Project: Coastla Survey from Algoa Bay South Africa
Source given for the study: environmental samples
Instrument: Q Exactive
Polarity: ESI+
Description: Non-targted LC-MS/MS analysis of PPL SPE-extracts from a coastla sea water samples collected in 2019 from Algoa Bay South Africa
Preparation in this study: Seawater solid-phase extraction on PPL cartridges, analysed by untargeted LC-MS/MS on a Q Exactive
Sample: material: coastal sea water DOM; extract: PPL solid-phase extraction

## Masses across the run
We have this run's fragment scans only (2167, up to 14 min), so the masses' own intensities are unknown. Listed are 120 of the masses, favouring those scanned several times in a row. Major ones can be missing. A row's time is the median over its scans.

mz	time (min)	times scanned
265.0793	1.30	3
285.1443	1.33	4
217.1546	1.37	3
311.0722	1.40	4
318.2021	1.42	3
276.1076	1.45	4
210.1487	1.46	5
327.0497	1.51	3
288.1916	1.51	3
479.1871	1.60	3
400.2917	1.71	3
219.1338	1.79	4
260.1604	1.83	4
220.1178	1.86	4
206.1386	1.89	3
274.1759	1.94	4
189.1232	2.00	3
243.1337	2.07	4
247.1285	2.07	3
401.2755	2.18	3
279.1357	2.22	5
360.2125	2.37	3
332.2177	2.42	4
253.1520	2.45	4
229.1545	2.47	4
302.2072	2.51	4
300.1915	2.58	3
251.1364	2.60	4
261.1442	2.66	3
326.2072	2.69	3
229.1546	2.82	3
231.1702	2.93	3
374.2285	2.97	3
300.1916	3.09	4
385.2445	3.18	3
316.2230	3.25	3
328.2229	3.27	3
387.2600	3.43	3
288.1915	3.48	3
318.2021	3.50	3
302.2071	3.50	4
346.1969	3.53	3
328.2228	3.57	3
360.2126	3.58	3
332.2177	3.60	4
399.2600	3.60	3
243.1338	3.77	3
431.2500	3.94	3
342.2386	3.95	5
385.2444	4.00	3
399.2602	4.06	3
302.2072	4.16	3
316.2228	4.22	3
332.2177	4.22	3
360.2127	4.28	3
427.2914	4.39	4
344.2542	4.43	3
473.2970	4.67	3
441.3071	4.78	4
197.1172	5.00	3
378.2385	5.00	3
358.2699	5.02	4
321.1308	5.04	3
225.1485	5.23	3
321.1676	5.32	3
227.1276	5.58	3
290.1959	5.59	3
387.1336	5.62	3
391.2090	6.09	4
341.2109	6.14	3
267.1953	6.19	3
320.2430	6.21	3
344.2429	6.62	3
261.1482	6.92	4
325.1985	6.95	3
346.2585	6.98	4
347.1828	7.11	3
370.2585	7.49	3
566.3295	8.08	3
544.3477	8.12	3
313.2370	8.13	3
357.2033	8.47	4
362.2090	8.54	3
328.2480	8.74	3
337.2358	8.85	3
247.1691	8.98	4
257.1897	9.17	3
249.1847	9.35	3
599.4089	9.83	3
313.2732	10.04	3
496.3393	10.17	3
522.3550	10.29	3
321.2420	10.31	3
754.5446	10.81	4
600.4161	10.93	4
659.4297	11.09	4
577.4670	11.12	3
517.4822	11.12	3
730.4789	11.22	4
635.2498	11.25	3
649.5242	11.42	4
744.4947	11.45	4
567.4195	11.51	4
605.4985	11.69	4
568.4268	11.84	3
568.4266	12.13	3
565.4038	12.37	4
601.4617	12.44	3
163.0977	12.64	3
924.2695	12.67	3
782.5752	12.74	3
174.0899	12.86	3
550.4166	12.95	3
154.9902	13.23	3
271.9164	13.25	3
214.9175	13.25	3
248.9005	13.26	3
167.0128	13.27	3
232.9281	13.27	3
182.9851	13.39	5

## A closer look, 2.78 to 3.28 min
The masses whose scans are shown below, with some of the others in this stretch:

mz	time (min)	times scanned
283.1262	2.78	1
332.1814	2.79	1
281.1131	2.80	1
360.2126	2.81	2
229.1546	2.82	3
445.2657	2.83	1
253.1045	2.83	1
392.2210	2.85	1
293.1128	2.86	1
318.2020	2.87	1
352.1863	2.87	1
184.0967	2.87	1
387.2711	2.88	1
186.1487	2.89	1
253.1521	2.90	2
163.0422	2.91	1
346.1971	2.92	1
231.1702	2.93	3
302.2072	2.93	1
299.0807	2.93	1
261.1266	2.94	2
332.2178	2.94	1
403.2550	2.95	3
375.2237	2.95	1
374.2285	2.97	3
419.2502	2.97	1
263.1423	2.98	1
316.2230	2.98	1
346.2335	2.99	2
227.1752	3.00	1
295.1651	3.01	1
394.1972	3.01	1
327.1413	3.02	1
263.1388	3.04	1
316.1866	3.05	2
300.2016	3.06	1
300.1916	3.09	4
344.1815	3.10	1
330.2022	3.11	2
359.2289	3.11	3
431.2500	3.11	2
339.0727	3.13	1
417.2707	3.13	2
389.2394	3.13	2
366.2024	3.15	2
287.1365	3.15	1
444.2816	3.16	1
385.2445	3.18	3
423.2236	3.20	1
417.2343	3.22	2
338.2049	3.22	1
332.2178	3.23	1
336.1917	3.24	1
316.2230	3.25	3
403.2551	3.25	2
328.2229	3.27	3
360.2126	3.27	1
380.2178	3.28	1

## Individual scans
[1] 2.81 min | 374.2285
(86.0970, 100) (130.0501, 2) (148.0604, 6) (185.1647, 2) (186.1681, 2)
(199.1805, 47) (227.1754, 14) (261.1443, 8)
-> C17H32N3O6+; most likely C17H31N3O6 as [M+H]+. No structure assigned. Estimated probability 1.00.
Candidates for C17H31N3O6 [M+H]+, with the chance of each:
6% Ile-Ile-Glu, CCC(C)C(N)C(=O)NC(C(=O)NC(CCC(=O)O)C(=O)O)C(C)CC
6% Leu-Leu-Glu, CC(C)CC(N)C(=O)NC(CC(C)C)C(=O)NC(CCC(=O)O)C(=O)O
5% Ile-Leu-Glu, CCC(C)C(N)C(=O)NC(CC(C)C)C(=O)NC(CCC(=O)O)C(=O)O
83% other
Peak formulas, by exact mass:
86.0970: C5H12N+
148.0604: C5H10NO4+
199.1805: C11H23N2O+ (loss of C6H9NO5)
227.1754: C12H23N2O2+ (loss of C5H9NO4)
261.1443: C11H21N2O5+ (loss of C6H11NO)

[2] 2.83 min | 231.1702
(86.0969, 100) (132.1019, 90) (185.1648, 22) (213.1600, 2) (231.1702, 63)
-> C11H23N2O3+; most likely C11H22N2O3 as [M+H]+. No structure assigned. Estimated probability 0.99. Likely class: Carboxylic acids and derivatives.
Candidates for C11H22N2O3 [M+H]+, with the chance of each:
25% Valylleucine, CC(C)CC(NC(=O)C(N)C(C)C)C(=O)O
17% ValylIsoleucine, CCC(C)C(NC(=O)C(N)C(C)C)C(=O)O
58% other
Peak formulas, by exact mass:
86.0969: C5H12N+ (loss of C6H11NO3)
132.1019: C6H14NO2+ (loss of C5H9NO)
185.1648: C10H21N2O+ (loss of CH2O2)
231.1702: C11H23N2O3+ (precursor)

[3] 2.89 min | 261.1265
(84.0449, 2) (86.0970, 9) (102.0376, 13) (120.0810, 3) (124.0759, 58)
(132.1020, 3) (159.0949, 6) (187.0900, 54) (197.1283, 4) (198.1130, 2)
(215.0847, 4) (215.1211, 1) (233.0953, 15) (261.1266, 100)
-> Best ion formula, uncertain: C11H21N2O3S+. Estimated probability 0.89. Likely class: Carboxylic acids and derivatives.
Peak formulas, by exact mass:
86.0970: C5H12N+ (loss of C6H9NO3S)
102.0376: C4H8NS+ (loss of C7H13NO3)
120.0810: C8H10N+
124.0759: C7H10NO+ (loss of C4H11NO2S)
132.1020: C6H14NO2+ (loss of C5H7NOS)
159.0949: C7H15N2S+ (loss of C4H6O3)
187.0900: C8H15N2OS+ (loss of C3H6O2)
197.1283: C10H17N2O2+ (loss of CH4OS)
215.0847: C9H15N2O2S+ (loss of C2H6O)
233.0953: C9H17N2O3S+ (loss of C2H4)
261.1266: C11H21N2O3S+ (precursor)

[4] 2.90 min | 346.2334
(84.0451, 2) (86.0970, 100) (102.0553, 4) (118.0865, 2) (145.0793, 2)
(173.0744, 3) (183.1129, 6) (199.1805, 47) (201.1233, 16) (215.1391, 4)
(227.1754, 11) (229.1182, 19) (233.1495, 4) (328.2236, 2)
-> C16H32N3O5+; most likely C16H31N3O5 as [M+H]+. No structure assigned. Estimated probability 0.97.
Peak formulas, by exact mass:
86.0970: C5H12N+
102.0553: C4H8NO2+
183.1129: C9H15N2O2+ (loss of C7H17NO3)
199.1805: C11H23N2O+ (loss of C5H9NO4)
201.1233: C9H17N2O3+ (loss of C7H15NO2)
227.1754: C12H23N2O2+ (loss of C4H9NO3)
229.1182: C10H17N2O4+ (loss of C6H15NO)

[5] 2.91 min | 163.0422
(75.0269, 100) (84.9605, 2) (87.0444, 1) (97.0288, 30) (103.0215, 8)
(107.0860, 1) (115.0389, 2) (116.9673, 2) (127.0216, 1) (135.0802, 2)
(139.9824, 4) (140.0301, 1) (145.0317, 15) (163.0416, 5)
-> The ion is C6H11O3S+. Estimated probability 0.99.
Candidates for C6H10O3S [M+H]+, with the chance of each:
43% 5-methylsulfanyl-3-oxopentanoic acid, CSCCC(=O)CC(=O)O
21% 1,2-dihydroxy-5-(methylthio)pent-1-en-3-one, CSCCC(=O)C(O)=CO
36% other
Peak formulas, by exact mass:
75.0269: C3H7S+ (loss of C3H4O3)
97.0288: C5H5O2+
103.0215: C4H7OS+ (loss of C2H4O2)
145.0317: C6H9O2S+ (loss of H2O)
163.0416: C6H11O3S+ (precursor)

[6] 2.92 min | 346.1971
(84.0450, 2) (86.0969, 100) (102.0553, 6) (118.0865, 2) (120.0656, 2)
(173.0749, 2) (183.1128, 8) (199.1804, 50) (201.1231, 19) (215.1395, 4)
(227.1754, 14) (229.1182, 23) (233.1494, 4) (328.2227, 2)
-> C15H28N3O6+; most likely C15H27N3O6 as [M+H]+. No structure assigned. Estimated probability 0.98.
Candidates for C15H27N3O6 [M+H]+, with the chance of each:
16% Leu-Asp-Val, CC(C)CC(N)C(=O)NC(CC(=O)O)C(=O)NC(C(=O)O)C(C)C
6% Ile-Asp-Val, CCC(C)C(N)C(=O)NC(CC(=O)O)C(=O)NC(C(=O)O)C(C)C
5% Glu-Val-Val, CC(C)C(NC(=O)C(NC(=O)C(N)CCC(=O)O)C(C)C)C(=O)O
4% Asp-Leu-Val, CC(C)CC(NC(=O)C(N)CC(=O)O)C(=O)NC(C(=O)O)C(C)C
69% other
Peak formulas, by exact mass:
86.0969: C5H12N+
102.0553: C4H8NO2+
183.1128: C9H15N2O2+ (loss of C6H13NO4)
199.1804: C11H23N2O+ (loss of C4H5NO5)
201.1231: C9H17N2O3+ (loss of C6H11NO3)
227.1754: C12H23N2O2+ (loss of C3H5NO4)
229.1182: C10H17N2O4+ (loss of C5H11NO2)

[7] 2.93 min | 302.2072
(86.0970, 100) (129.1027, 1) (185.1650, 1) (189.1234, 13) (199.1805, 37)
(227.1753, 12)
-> C14H28N3O4+; most likely C14H27N3O4 as [M+H]+. No structure assigned. Estimated probability 0.95.
Peak formulas, by exact mass:
86.0970: C5H12N+
189.1234: C8H17N2O3+ (loss of C6H11NO)
199.1805: C11H23N2O+ (loss of C3H5NO3)
227.1753: C12H23N2O2+ (loss of C2H5NO2)

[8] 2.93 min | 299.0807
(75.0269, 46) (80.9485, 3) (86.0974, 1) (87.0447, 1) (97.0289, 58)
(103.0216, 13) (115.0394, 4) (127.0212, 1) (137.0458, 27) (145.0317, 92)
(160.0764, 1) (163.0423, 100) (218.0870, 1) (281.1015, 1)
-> 5'-Methylthioinosine, C11H14N4O4S, [M+H]+, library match (level 2). SMILES CSCC1OC(n2cnc3c(=O)nc[nH]c32)C(O)C1O. Class: 5-deoxyribonucleosides.
Peak formulas, by exact mass:
75.0269: C3H7S+
87.0447: C4H7O2+
97.0289: C5H5O2+
103.0216: C4H7OS+ (loss of C7H8N4O3)
115.0394: C5H7O3+ (loss of C6H8N4OS)
127.0212: C6H7OS+ (loss of C5H8N4O3)
137.0458: C5H5N4O+ from *n1cnc2c(=O)nc[nH]c21
145.0317: C6H9O2S+ (loss of C5H6N4O2)
163.0423: C6H11O3S+ from *C1OC(CSC)C(O)C1O

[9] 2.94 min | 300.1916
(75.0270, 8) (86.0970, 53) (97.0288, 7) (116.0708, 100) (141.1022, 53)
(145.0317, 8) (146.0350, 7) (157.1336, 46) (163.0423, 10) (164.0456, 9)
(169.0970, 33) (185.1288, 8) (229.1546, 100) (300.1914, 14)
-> [M+H]+ of C14H25N3O4; a weak lead is Ala-Pro-Ile, CCC(C)C(NC(=O)C1CCCN1C(=O)C(C)N)C(=O)O or something close to it. Estimated probability 0.52.
Candidates for C14H25N3O4 [M+H]+, with the chance of each:
29% Ala-Pro-Ile, CCC(C)C(NC(=O)C1CCCN1C(=O)C(C)N)C(=O)O
9% Ala-Ile-Pro, CCC(C)C(NC(=O)C(C)N)C(=O)N1CCCC1C(=O)O
6% Ala-Pro-Leu, CC(C)CC(NC(=O)C1CCCN1C(=O)C(C)N)C(=O)O
4% Ala-Leu-Pro, CC(C)CC(NC(=O)C(C)N)C(=O)N1CCCC1C(=O)O
52% other
Peak formulas, by exact mass:
86.0970: C5H12N+
97.0288: C5H5O2+
116.0708: C5H10NO2+ (loss of C9H16N2O2)
141.1022: C7H13N2O+ (loss of C7H13NO3)
146.0350: C7H4N3O+
157.1336: C8H17N2O+ (loss of C6H9NO3)
164.0456: C7H6N3O2+
169.0970: C8H13N2O2+ (loss of C6H13NO2)
185.1288: C9H17N2O2+ (loss of C5H9NO2)
229.1546: C11H21N2O3+ (loss of C3H5NO)
300.1914: C14H26N3O4+ (precursor)

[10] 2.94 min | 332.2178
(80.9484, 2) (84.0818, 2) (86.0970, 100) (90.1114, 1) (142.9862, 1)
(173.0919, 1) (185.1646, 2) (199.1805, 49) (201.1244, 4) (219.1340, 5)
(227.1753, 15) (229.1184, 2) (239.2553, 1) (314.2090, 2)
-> C15H30N3O5+; most likely C15H29N3O5 as [M+H]+. No structure assigned. Estimated probability 0.99. Likely class: Polypeptides.
Peak formulas, by exact mass:
86.0970: C5H12N+
199.1805: C11H23N2O+ (loss of C4H7NO4)
201.1244: C9H17N2O3+ (loss of C6H13NO2)
219.1340: C9H19N2O4+ (loss of C6H11NO)
227.1753: C12H23N2O2+ (loss of C3H7NO3)

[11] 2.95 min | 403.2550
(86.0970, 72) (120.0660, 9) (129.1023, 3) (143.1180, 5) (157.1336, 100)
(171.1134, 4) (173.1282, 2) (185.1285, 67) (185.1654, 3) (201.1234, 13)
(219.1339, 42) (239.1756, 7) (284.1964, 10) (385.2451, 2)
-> C18H35N4O6+; most likely C18H34N4O6 as [M+H]+. No structure assigned. Estimated probability 0.97. Likely class: Polypeptides.
Peak formulas, by exact mass:
86.0970: C5H12N+
120.0660: C4H10NO3+
143.1180: C7H15N2O+
157.1336: C8H17N2O+
185.1285: C9H17N2O2+
201.1234: C9H17N2O3+
219.1339: C9H19N2O4+ (loss of C9H16N2O2)
239.1756: C13H23N2O2+ (loss of C5H12N2O4)
284.1964: C14H26N3O3+ (loss of C4H9NO3)

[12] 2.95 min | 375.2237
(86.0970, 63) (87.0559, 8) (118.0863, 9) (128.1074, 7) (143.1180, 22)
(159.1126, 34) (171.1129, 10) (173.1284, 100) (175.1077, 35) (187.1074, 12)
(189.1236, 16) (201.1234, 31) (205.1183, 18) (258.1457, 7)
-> C16H31N4O6+; most likely C16H30N4O6 as [M+H]+. No structure assigned. Estimated probability 0.97.
Peak formulas, by exact mass:
86.0970: C5H12N+
87.0559: C3H7N2O+
118.0863: C5H12NO2+
128.1074: C7H14NO+
143.1180: C7H15N2O+
159.1126: C7H15N2O2+
171.1129: C8H15N2O2+
173.1284: C8H17N2O2+
175.1077: C7H15N2O3+
187.1074: C8H15N2O3+ (loss of C8H16N2O3)
189.1236: C8H17N2O3+ (loss of C8H14N2O3)
201.1234: C9H17N2O3+ (loss of C7H14N2O3)
205.1183: C8H17N2O4+ (loss of C8H14N2O2)
258.1457: C11H20N3O4+ (loss of C5H11NO2)

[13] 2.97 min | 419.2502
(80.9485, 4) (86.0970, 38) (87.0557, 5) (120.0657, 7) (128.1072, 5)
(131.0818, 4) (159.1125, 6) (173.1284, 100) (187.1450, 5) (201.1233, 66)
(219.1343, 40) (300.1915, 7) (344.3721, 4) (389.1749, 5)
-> C18H35N4O7+; most likely C18H34N4O7 as [M+H]+. No structure assigned. Estimated probability 0.95. Likely class: Polypeptides.
Peak formulas, by exact mass:
86.0970: C5H12N+
87.0557: C3H7N2O+
120.0657: C4H10NO3+
128.1072: C7H14NO+
131.0818: C5H11N2O2+
159.1125: C7H15N2O2+
173.1284: C8H17N2O2+
187.1450: C9H19N2O2+
201.1233: C9H17N2O3+
219.1343: C9H19N2O4+
300.1915: C14H26N3O4+ (loss of C4H9NO3)

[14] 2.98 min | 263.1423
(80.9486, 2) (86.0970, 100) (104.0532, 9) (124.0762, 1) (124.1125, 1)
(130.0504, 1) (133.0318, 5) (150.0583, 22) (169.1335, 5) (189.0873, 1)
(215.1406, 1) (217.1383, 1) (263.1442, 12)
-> C11H23N2O3S+; most likely C11H22N2O3S as [M+H]+. No structure assigned. Estimated probability 0.91. Likely class: Carboxylic acids and derivatives.
Candidates for C11H22N2O3S [M+H]+, with the chance of each:
17% Leu-met, CSCCC(NC(=O)C(N)CC(C)C)C(=O)O
7% H-Ile-Met-OH, CCC(C)C(N)C(=O)NC(CCSC)C(=O)O
76% other
Peak formulas, by exact mass:
86.0970: C5H12N+ (loss of C6H11NO3S)
104.0532: C4H10NS+ (loss of C7H13NO3)
133.0318: C5H9O2S+ (loss of C6H14N2O)
150.0583: C5H12NO2S+ (loss of C6H11NO)
169.1335: C9H17N2O+ (loss of C2H6O2S)
263.1442: C11H23N2O3S+ (precursor)

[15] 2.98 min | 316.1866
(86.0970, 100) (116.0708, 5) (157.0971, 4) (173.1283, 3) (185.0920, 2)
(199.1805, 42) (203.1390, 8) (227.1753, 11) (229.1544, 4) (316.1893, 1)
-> C14H26N3O5+; most likely C14H25N3O5 as [M+H]+. No structure assigned. Estimated probability 0.97.
Candidates for C14H25N3O5 [M+H]+, with the chance of each:
14% Ser-Leu-Pro, CC(C)CC(NC(=O)C(N)CO)C(=O)N1CCCC1C(=O)O
5% Ser-Ile-Pro, CCC(C)C(NC(=O)C(N)CO)C(=O)N1CCCC1C(=O)O
4% Leu-Ser-Pro, CC(C)CC(N)C(=O)NC(CO)C(=O)N1CCCC1C(=O)O
77% other
Peak formulas, by exact mass:
86.0970: C5H12N+
116.0708: C5H10NO2+
199.1805: C11H23N2O+ (loss of C3H3NO4)
203.1390: C9H19N2O3+ (loss of C5H7NO2)
227.1753: C12H23N2O2+ (loss of C2H3NO3)
316.1893: C14H26N3O5+ (precursor)

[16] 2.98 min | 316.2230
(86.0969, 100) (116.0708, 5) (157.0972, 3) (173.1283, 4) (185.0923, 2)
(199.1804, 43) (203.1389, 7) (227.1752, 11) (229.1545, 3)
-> C15H30N3O4+; most likely C15H29N3O4 as [M+H]+. No structure assigned. Estimated probability 1.00. Likely class: Polypeptides.
Candidates for C15H29N3O4 [M+H]+, with the chance of each:
9% Ile-Ile-Ala, CCC(C)C(N)C(=O)NC(C(=O)NC(C)C(=O)O)C(C)CC
6% Leu-Leu-Ala, CC(C)CC(N)C(=O)NC(CC(C)C)C(=O)NC(C)C(=O)O
6% Ile-Leu-Ala, CCC(C)C(N)C(=O)NC(CC(C)C)C(=O)NC(C)C(=O)O
5% Leu-Ile-Ala, CCC(C)C(NC(=O)C(N)CC(C)C)C(=O)NC(C)C(=O)O
74% other
Peak formulas, by exact mass:
86.0969: C5H12N+
116.0708: C5H10NO2+
199.1804: C11H23N2O+ (loss of C4H7NO3)
203.1389: C9H19N2O3+ (loss of C6H11NO)
227.1752: C12H23N2O2+ (loss of C3H7NO2)

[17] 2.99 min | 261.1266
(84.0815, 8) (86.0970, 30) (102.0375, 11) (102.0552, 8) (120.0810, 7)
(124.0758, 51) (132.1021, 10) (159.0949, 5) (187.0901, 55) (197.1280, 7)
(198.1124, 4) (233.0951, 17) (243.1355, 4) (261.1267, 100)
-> Best ion formula, uncertain: C11H21N2O3S+. Estimated probability 0.89.
Peak formulas, by exact mass:
84.0815: C5H10N+ (loss of C6H11NO3S)
86.0970: C5H12N+ (loss of C6H9NO3S)
102.0375: C4H8NS+ (loss of C7H13NO3)
102.0552: C4H8NO2+ (loss of C7H13NOS)
120.0810: C8H10N+
124.0758: C7H10NO+ (loss of C4H11NO2S)
132.1021: C6H14NO2+ (loss of C5H7NOS)
159.0949: C7H15N2S+ (loss of C4H6O3)
187.0901: C8H15N2OS+ (loss of C3H6O2)
197.1280: C10H17N2O2+ (loss of CH4OS)
198.1124: C10H16NO3+ (loss of CH5NS)
233.0951: C9H17N2O3S+ (loss of C2H4)
261.1267: C11H21N2O3S+ (precursor)

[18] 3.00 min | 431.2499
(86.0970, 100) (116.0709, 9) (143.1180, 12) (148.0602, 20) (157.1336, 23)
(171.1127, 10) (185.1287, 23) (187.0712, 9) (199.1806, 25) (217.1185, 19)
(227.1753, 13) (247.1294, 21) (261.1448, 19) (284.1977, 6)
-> C19H35N4O7+; most likely C19H34N4O7 as [M+H]+. No structure assigned. Estimated probability 0.91. Likely class: Polypeptides.
Peak formulas, by exact mass:
86.0970: C5H12N+
116.0709: C5H10NO2+
143.1180: C7H15N2O+
148.0602: C5H10NO4+
157.1336: C8H17N2O+
171.1127: C8H15N2O2+
185.1287: C9H17N2O2+
187.0712: C7H11N2O4+
199.1806: C11H23N2O+
217.1185: C9H17N2O4+
227.1753: C12H23N2O2+
247.1294: C10H19N2O5+ (loss of C9H16N2O2)
261.1448: C11H21N2O5+ (loss of C8H14N2O2)
284.1977: C14H26N3O3+ (loss of C5H9NO4)

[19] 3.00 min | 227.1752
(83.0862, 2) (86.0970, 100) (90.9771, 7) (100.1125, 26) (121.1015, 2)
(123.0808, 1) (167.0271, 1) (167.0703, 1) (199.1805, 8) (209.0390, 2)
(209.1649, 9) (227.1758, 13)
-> The ion is C12H23N2O2+. Estimated probability 1.00. Likely class: Carboxylic acids and derivatives.
Peak formulas, by exact mass:
86.0970: C5H12N+ (loss of C7H11NO2)
100.1125: C6H14N+ (loss of C6H9NO2)
199.1805: C11H23N2O+ (loss of CO)
209.1649: C12H21N2O+ (loss of H2O)
227.1758: C12H23N2O2+ (precursor)

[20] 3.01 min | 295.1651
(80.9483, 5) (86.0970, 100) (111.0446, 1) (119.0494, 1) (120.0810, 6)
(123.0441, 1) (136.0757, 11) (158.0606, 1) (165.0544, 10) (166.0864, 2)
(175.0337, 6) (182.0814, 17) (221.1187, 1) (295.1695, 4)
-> [M+H]+ of C15H22N2O4; a weak lead is H-Leu-Tyr-OH, CC(C)CC(N)C(=O)NC(Cc1ccc(O)cc1)C(=O)O or something close to it. Estimated probability 0.64. Likely class: Carboxylic acids and derivatives.
Peak formulas, by exact mass:
86.0970: C5H12N+
120.0810: C8H10N+ (loss of C7H13NO4)
136.0757: C8H10NO+ (loss of C7H13NO3)
165.0544: C9H9O3+ (loss of C6H14N2O)
182.0814: C9H12NO3+ (loss of C6H11NO)

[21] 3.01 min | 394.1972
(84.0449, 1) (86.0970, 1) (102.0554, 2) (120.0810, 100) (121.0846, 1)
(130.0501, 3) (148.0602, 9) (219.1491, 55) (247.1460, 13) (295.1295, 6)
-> Likely Val-Phe-Glu, CC(C)C(N)C(=O)NC(Cc1ccccc1)C(=O)NC(CCC(=O)O)C(=O)O or a close isomer (C19H27N3O6, [M+H]+). Estimated probability 0.70. Likely class: Polypeptides.
Peak formulas, by exact mass:
120.0810: C8H10N+
148.0602: C5H10NO4+
219.1491: C13H19N2O+ (loss of C6H9NO5)
295.1295: C14H19N2O5+ (loss of C5H9NO)

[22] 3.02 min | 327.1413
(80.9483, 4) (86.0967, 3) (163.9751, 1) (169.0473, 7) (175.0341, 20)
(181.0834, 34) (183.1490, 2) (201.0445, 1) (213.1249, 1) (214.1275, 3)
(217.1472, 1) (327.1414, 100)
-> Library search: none. No formula scored well. Losses from the precursor: C6H10O4 to 181.0834. By mass alone: 86.0967 C5H12N+.

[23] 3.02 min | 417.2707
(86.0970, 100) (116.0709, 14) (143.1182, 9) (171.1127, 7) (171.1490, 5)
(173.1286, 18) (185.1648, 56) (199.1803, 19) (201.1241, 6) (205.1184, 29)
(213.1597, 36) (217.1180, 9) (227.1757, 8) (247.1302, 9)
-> C19H37N4O6+; most likely C19H36N4O6 as [M+H]+. No structure assigned. Estimated probability 0.96. Likely class: Polypeptides.
Peak formulas, by exact mass:
86.0970: C5H12N+
116.0709: C5H10NO2+
143.1182: C7H15N2O+
171.1127: C8H15N2O2+
171.1490: C9H19N2O+
173.1286: C8H17N2O2+
185.1648: C10H21N2O+
199.1803: C11H23N2O+
201.1241: C9H17N2O3+
205.1184: C8H17N2O4+
213.1597: C11H21N2O2+
217.1180: C9H17N2O4+
227.1757: C12H23N2O2+ (loss of C7H14N2O4)

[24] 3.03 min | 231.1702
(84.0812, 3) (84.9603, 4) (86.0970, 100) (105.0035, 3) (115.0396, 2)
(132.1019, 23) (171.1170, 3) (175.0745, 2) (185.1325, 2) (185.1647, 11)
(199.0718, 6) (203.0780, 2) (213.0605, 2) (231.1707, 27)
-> C11H23N2O3+; most likely C11H22N2O3 as [M+H]+. No structure assigned. Estimated probability 0.96. Likely class: Carboxylic acids and derivatives.
Peak formulas, by exact mass:
86.0970: C5H12N+ (loss of C6H11NO3)
132.1019: C6H14NO2+ (loss of C5H9NO)
185.1647: C10H21N2O+ (loss of CH2O2)
231.1707: C11H23N2O3+ (precursor)

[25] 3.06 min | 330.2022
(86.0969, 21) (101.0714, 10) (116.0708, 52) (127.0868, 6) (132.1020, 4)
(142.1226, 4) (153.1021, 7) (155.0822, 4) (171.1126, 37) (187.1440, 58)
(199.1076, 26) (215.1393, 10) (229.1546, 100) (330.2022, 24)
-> [M+H]+ of C15H27N3O5; a weak lead is Thr-Pro-Ile, CCC(C)C(NC(=O)C1CCCN1C(=O)C(N)C(C)O)C(=O)O or something close to it. Estimated probability 0.52.
Candidates for C15H27N3O5 [M+H]+, with the chance of each:
42% Thr-Pro-Ile, CCC(C)C(NC(=O)C1CCCN1C(=O)C(N)C(C)O)C(=O)O
17% Thr-Pro-Leu, CC(C)CC(NC(=O)C1CCCN1C(=O)C(N)C(C)O)C(=O)O
41% other
Peak formulas, by exact mass:
86.0969: C5H12N+
101.0714: C4H9N2O+
116.0708: C5H10NO2+
127.0868: C6H11N2O+
132.1020: C6H14NO2+ (loss of C9H14N2O3)
142.1226: C8H16NO+ (loss of C7H12N2O4)
153.1021: C8H13N2O+ (loss of C7H15NO4)
155.0822: C7H11N2O2+ (loss of C8H17NO3)
171.1126: C8H15N2O2+ (loss of C7H13NO3)
187.1440: C9H19N2O2+ (loss of C6H9NO3)
199.1076: C9H15N2O3+ (loss of C6H13NO2)
215.1393: C10H19N2O3+ (loss of C5H9NO2)
229.1546: C11H21N2O3+ (loss of C4H7NO2)
330.2022: C15H28N3O5+ (precursor)

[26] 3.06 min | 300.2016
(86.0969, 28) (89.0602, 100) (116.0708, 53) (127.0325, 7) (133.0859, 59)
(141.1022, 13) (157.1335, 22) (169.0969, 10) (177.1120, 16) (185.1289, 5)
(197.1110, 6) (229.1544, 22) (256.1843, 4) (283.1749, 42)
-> The ion is C12H30NO7+. Estimated probability 1.00.
Peak formulas, by exact mass:
89.0602: C4H9O2+
133.0859: C6H13O3+
283.1749: C12H27O7+ (loss of NH3)

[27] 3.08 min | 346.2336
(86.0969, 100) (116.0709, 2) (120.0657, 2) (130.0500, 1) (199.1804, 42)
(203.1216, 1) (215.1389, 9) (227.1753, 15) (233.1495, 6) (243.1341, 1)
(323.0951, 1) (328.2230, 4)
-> C16H32N3O5+; most likely C16H31N3O5 as [M+H]+. No structure assigned. Estimated probability 1.00. Likely class: Polypeptides.
Peak formulas, by exact mass:
86.0969: C5H12N+
199.1804: C11H23N2O+ (loss of C5H9NO4)
215.1389: C10H19N2O3+ (loss of C6H13NO2)
227.1753: C12H23N2O2+ (loss of C4H9NO3)
233.1495: C10H21N2O4+ (loss of C6H11NO)
328.2230: C16H30N3O4+ (loss of H2O)

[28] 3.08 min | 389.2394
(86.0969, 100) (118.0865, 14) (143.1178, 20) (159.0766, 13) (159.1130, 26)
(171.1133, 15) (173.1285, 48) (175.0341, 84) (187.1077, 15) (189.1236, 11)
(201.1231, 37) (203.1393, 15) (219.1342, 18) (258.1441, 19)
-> Best ion formula, uncertain: C17H33N4O6+. Estimated probability 0.88.
Peak formulas, by exact mass:
86.0969: C5H12N+
118.0865: C5H12NO2+
143.1178: C7H15N2O+
159.0766: C6H11N2O3+
159.1130: C7H15N2O2+
171.1133: C8H15N2O2+
173.1285: C8H17N2O2+
187.1077: C8H15N2O3+
189.1236: C8H17N2O3+
201.1231: C9H17N2O3+ (loss of C8H16N2O3)
203.1393: C9H19N2O3+ (loss of C8H14N2O3)
219.1342: C9H19N2O4+ (loss of C8H14N2O2)

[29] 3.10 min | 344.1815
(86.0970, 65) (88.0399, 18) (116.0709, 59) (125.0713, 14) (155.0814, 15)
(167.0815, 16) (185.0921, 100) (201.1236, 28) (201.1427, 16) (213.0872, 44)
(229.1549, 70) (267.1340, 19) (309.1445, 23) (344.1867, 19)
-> C15H26N3O6+; most likely C15H25N3O6 as [M+H]+. No structure assigned. Estimated probability 0.98.
Peak formulas, by exact mass:
86.0970: C5H12N+
88.0399: C3H6NO2+
116.0709: C5H10NO2+
125.0713: C6H9N2O+
155.0814: C7H11N2O2+ (loss of C8H15NO4)
167.0815: C8H11N2O2+ (loss of C7H15NO4)
185.0921: C8H13N2O3+ (loss of C7H13NO3)
201.1236: C9H17N2O3+ (loss of C6H9NO3)
213.0872: C9H13N2O4+ (loss of C6H13NO2)
229.1549: C11H21N2O3+ (loss of C4H5NO3)
267.1340: C13H19N2O4+ (loss of C2H7NO2)
309.1445: C15H21N2O5+ (loss of H2O + NH3)

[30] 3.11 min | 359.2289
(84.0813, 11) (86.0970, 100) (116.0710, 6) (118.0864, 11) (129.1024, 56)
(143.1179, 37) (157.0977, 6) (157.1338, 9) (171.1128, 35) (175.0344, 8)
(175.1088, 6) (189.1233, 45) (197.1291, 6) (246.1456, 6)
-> C16H31N4O5+; most likely C16H30N4O5 as [M+H]+. No structure assigned. Estimated probability 0.94. Likely class: Polypeptides.
Peak formulas, by exact mass:
84.0813: C5H10N+
86.0970: C5H12N+
116.0710: C5H10NO2+
118.0864: C5H12NO2+
129.1024: C6H13N2O+
143.1179: C7H15N2O+
157.0977: C7H13N2O2+
157.1338: C8H17N2O+
171.1128: C8H15N2O2+ (loss of C8H16N2O3)
175.0344: C5H7N2O5+ (loss of C11H24N2)
175.1088: C7H15N2O3+ (loss of C9H16N2O2)
189.1233: C8H17N2O3+ (loss of C8H14N2O2)
197.1291: C10H17N2O2+ (loss of C6H14N2O3)
246.1456: C10H20N3O4+ (loss of C6H11NO)

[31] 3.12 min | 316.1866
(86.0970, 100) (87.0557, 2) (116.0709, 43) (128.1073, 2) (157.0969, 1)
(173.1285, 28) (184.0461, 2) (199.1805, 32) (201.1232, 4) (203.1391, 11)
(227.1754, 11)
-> C14H26N3O5+; most likely C14H25N3O5 as [M+H]+. No structure assigned. Estimated probability 0.98. Likely class: Carboxylic acids and derivatives.
Candidates for C14H25N3O5 [M+H]+, with the chance of each:
17% Ser-Ile-Pro, CCC(C)C(NC(=O)C(N)CO)C(=O)N1CCCC1C(=O)O
5% Ser-Leu-Pro, CC(C)CC(NC(=O)C(N)CO)C(=O)N1CCCC1C(=O)O
5% Ile-Ser-Pro, CCC(C)C(N)C(=O)NC(CO)C(=O)N1CCCC1C(=O)O
73% other
Peak formulas, by exact mass:
86.0970: C5H12N+
116.0709: C5H10NO2+
173.1285: C8H17N2O2+ (loss of C6H9NO3)
199.1805: C11H23N2O+ (loss of C3H3NO4)
203.1391: C9H19N2O3+ (loss of C5H7NO2)
227.1754: C12H23N2O2+ (loss of C2H3NO3)

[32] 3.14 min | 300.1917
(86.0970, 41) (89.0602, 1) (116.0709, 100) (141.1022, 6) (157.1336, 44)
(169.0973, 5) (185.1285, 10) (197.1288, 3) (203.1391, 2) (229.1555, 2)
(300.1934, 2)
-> C14H26N3O4+; most likely C14H25N3O4 as [M+H]+. No structure assigned. Estimated probability 0.99. Likely class: Carboxylic acids and derivatives.
Candidates for C14H25N3O4 [M+H]+, with the chance of each:
11% Ala-Ile-Pro, CCC(C)C(NC(=O)C(C)N)C(=O)N1CCCC1C(=O)O
9% Ala-Leu-Pro, CC(C)CC(NC(=O)C(C)N)C(=O)N1CCCC1C(=O)O
80% other
Peak formulas, by exact mass:
86.0970: C5H12N+
116.0709: C5H10NO2+ (loss of C9H16N2O2)
141.1022: C7H13N2O+ (loss of C7H13NO3)
157.1336: C8H17N2O+ (loss of C6H9NO3)
169.0973: C8H13N2O2+ (loss of C6H13NO2)
185.1285: C9H17N2O2+ (loss of C5H9NO2)
300.1934: C14H26N3O4+ (precursor)

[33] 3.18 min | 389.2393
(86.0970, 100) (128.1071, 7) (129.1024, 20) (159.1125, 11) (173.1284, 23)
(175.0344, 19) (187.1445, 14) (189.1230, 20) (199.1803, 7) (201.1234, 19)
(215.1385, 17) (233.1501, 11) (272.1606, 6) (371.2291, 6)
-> C17H33N4O6+; most likely C17H32N4O6 as [M+H]+. No structure assigned. Estimated probability 0.99. Likely class: Polypeptides.
Peak formulas, by exact mass:
86.0970: C5H12N+
128.1071: C7H14NO+
129.1024: C6H13N2O+
159.1125: C7H15N2O2+
173.1284: C8H17N2O2+
175.0344: C5H7N2O5+
187.1445: C9H19N2O2+
189.1230: C8H17N2O3+
199.1803: C11H23N2O+ (loss of C6H10N2O5)
201.1234: C9H17N2O3+ (loss of C8H16N2O3)
215.1385: C10H19N2O3+ (loss of C7H14N2O3)
233.1501: C10H21N2O4+ (loss of C7H12N2O2)
272.1606: C12H22N3O4+ (loss of C5H11NO2)
371.2291: C17H31N4O5+ (loss of H2O)

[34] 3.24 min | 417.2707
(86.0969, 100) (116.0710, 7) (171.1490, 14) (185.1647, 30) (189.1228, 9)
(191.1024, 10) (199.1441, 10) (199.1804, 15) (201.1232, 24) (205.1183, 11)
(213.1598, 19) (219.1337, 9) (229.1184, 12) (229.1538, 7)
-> C19H37N4O6+; most likely C19H36N4O6 as [M+H]+. No structure assigned. Estimated probability 0.81.
Peak formulas, by exact mass:
86.0969: C5H12N+
116.0710: C5H10NO2+
171.1490: C9H19N2O+
185.1647: C10H21N2O+
189.1228: C8H17N2O3+
191.1024: C7H15N2O4+
199.1441: C10H19N2O2+
199.1804: C11H23N2O+
201.1232: C9H17N2O3+
205.1183: C8H17N2O4+
213.1598: C11H21N2O2+
219.1337: C9H19N2O4+ (loss of C10H18N2O2)
229.1184: C10H17N2O4+ (loss of C9H20N2O2)

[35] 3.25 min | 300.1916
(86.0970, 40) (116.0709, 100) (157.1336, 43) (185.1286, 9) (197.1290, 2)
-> C14H26N3O4+; most likely C14H25N3O4 as [M+H]+. No structure assigned. Estimated probability 1.00. Likely class: Carboxylic acids and derivatives.
Candidates for C14H25N3O4 [M+H]+, with the chance of each:
11% Ala-Ile-Pro, CCC(C)C(NC(=O)C(C)N)C(=O)N1CCCC1C(=O)O
9% Ala-Leu-Pro, CC(C)CC(NC(=O)C(C)N)C(=O)N1CCCC1C(=O)O
80% other
Peak formulas, by exact mass:
86.0970: C5H12N+
116.0709: C5H10NO2+ (loss of C9H16N2O2)
157.1336: C8H17N2O+ (loss of C6H9NO3)
185.1286: C9H17N2O2+ (loss of C5H9NO2)

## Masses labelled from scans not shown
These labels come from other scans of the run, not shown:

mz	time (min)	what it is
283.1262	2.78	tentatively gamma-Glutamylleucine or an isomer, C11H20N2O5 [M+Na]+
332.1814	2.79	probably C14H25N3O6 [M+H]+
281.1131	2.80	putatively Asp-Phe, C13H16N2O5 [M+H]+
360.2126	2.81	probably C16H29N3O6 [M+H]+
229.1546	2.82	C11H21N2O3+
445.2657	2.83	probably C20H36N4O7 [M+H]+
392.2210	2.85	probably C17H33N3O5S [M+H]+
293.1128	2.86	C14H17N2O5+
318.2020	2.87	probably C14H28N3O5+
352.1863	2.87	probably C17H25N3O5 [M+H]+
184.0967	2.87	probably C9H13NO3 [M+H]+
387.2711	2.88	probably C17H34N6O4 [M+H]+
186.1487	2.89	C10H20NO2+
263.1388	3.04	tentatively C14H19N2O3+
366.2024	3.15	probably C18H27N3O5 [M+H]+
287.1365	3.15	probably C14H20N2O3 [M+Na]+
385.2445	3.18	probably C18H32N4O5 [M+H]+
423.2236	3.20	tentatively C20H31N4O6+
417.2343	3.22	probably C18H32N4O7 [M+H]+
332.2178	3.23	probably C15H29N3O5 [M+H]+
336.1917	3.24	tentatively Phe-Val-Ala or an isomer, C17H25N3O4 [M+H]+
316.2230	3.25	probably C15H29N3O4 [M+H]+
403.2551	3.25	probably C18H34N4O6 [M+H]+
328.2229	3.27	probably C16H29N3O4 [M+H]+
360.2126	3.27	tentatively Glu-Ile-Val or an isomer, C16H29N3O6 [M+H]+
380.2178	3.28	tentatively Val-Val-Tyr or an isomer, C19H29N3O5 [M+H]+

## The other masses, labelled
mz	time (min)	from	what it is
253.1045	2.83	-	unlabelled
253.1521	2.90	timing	probably [M+Na]+ of the molecule that gives 231.1702 (C11H22N2O3)
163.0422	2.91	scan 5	C6H11O3S+
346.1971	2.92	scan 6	probably C15H27N3O6 [M+H]+
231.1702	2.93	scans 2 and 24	probably C11H22N2O3 [M+H]+
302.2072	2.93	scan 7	probably C14H27N3O4 [M+H]+
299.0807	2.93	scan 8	putatively 5'-Methylthioinosine, C11H14N4O4S [M+H]+
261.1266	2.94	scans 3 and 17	tentatively C11H21N2O3S+
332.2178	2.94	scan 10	probably C15H29N3O5 [M+H]+
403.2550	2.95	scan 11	probably C18H34N4O6 [M+H]+
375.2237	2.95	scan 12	probably C16H30N4O6 [M+H]+
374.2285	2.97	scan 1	probably C17H31N3O6 [M+H]+
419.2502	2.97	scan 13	probably C18H34N4O7 [M+H]+
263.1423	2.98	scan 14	probably C11H22N2O3S [M+H]+
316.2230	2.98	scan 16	probably C15H29N3O4 [M+H]+
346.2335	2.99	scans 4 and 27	probably C16H31N3O5 [M+H]+
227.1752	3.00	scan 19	C12H23N2O2+
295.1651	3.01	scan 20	tentatively H-Leu-Tyr-OH or an isomer, C15H22N2O4 [M+H]+
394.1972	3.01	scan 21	likely Val-Phe-Glu or an isomer, C19H27N3O6 [M+H]+
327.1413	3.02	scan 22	unlabelled
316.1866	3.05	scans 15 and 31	probably C14H25N3O5 [M+H]+
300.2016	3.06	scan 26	C12H30NO7+
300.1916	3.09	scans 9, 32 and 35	tentatively Ala-Pro-Ile or an isomer, C14H25N3O4 [M+H]+
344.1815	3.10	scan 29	probably C15H25N3O6 [M+H]+
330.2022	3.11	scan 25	tentatively Thr-Pro-Ile or an isomer, C15H27N3O5 [M+H]+
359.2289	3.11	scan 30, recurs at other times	probably C16H30N4O5 [M+H]+ (perhaps background, or a peak's tail)
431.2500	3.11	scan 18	probably C19H34N4O7 [M+H]+
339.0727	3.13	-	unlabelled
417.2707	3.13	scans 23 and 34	probably C19H36N4O6 [M+H]+
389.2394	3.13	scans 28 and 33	probably C17H32N4O6 [M+H]+
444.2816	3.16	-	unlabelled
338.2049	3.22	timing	probably [M+Na]+ of the molecule that gives 316.2230 (C15H29N3O4)

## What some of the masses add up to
- At 2.93 min, 2 masses probably come from one molecule, C11H22N2O3: 231.1702 [M+H]+ and 253.1521 [M+Na]+.
- At 3.25 min, 2 masses probably come from one molecule, C15H29N3O4: 316.2230 [M+H]+ and 338.2049 [M+Na]+.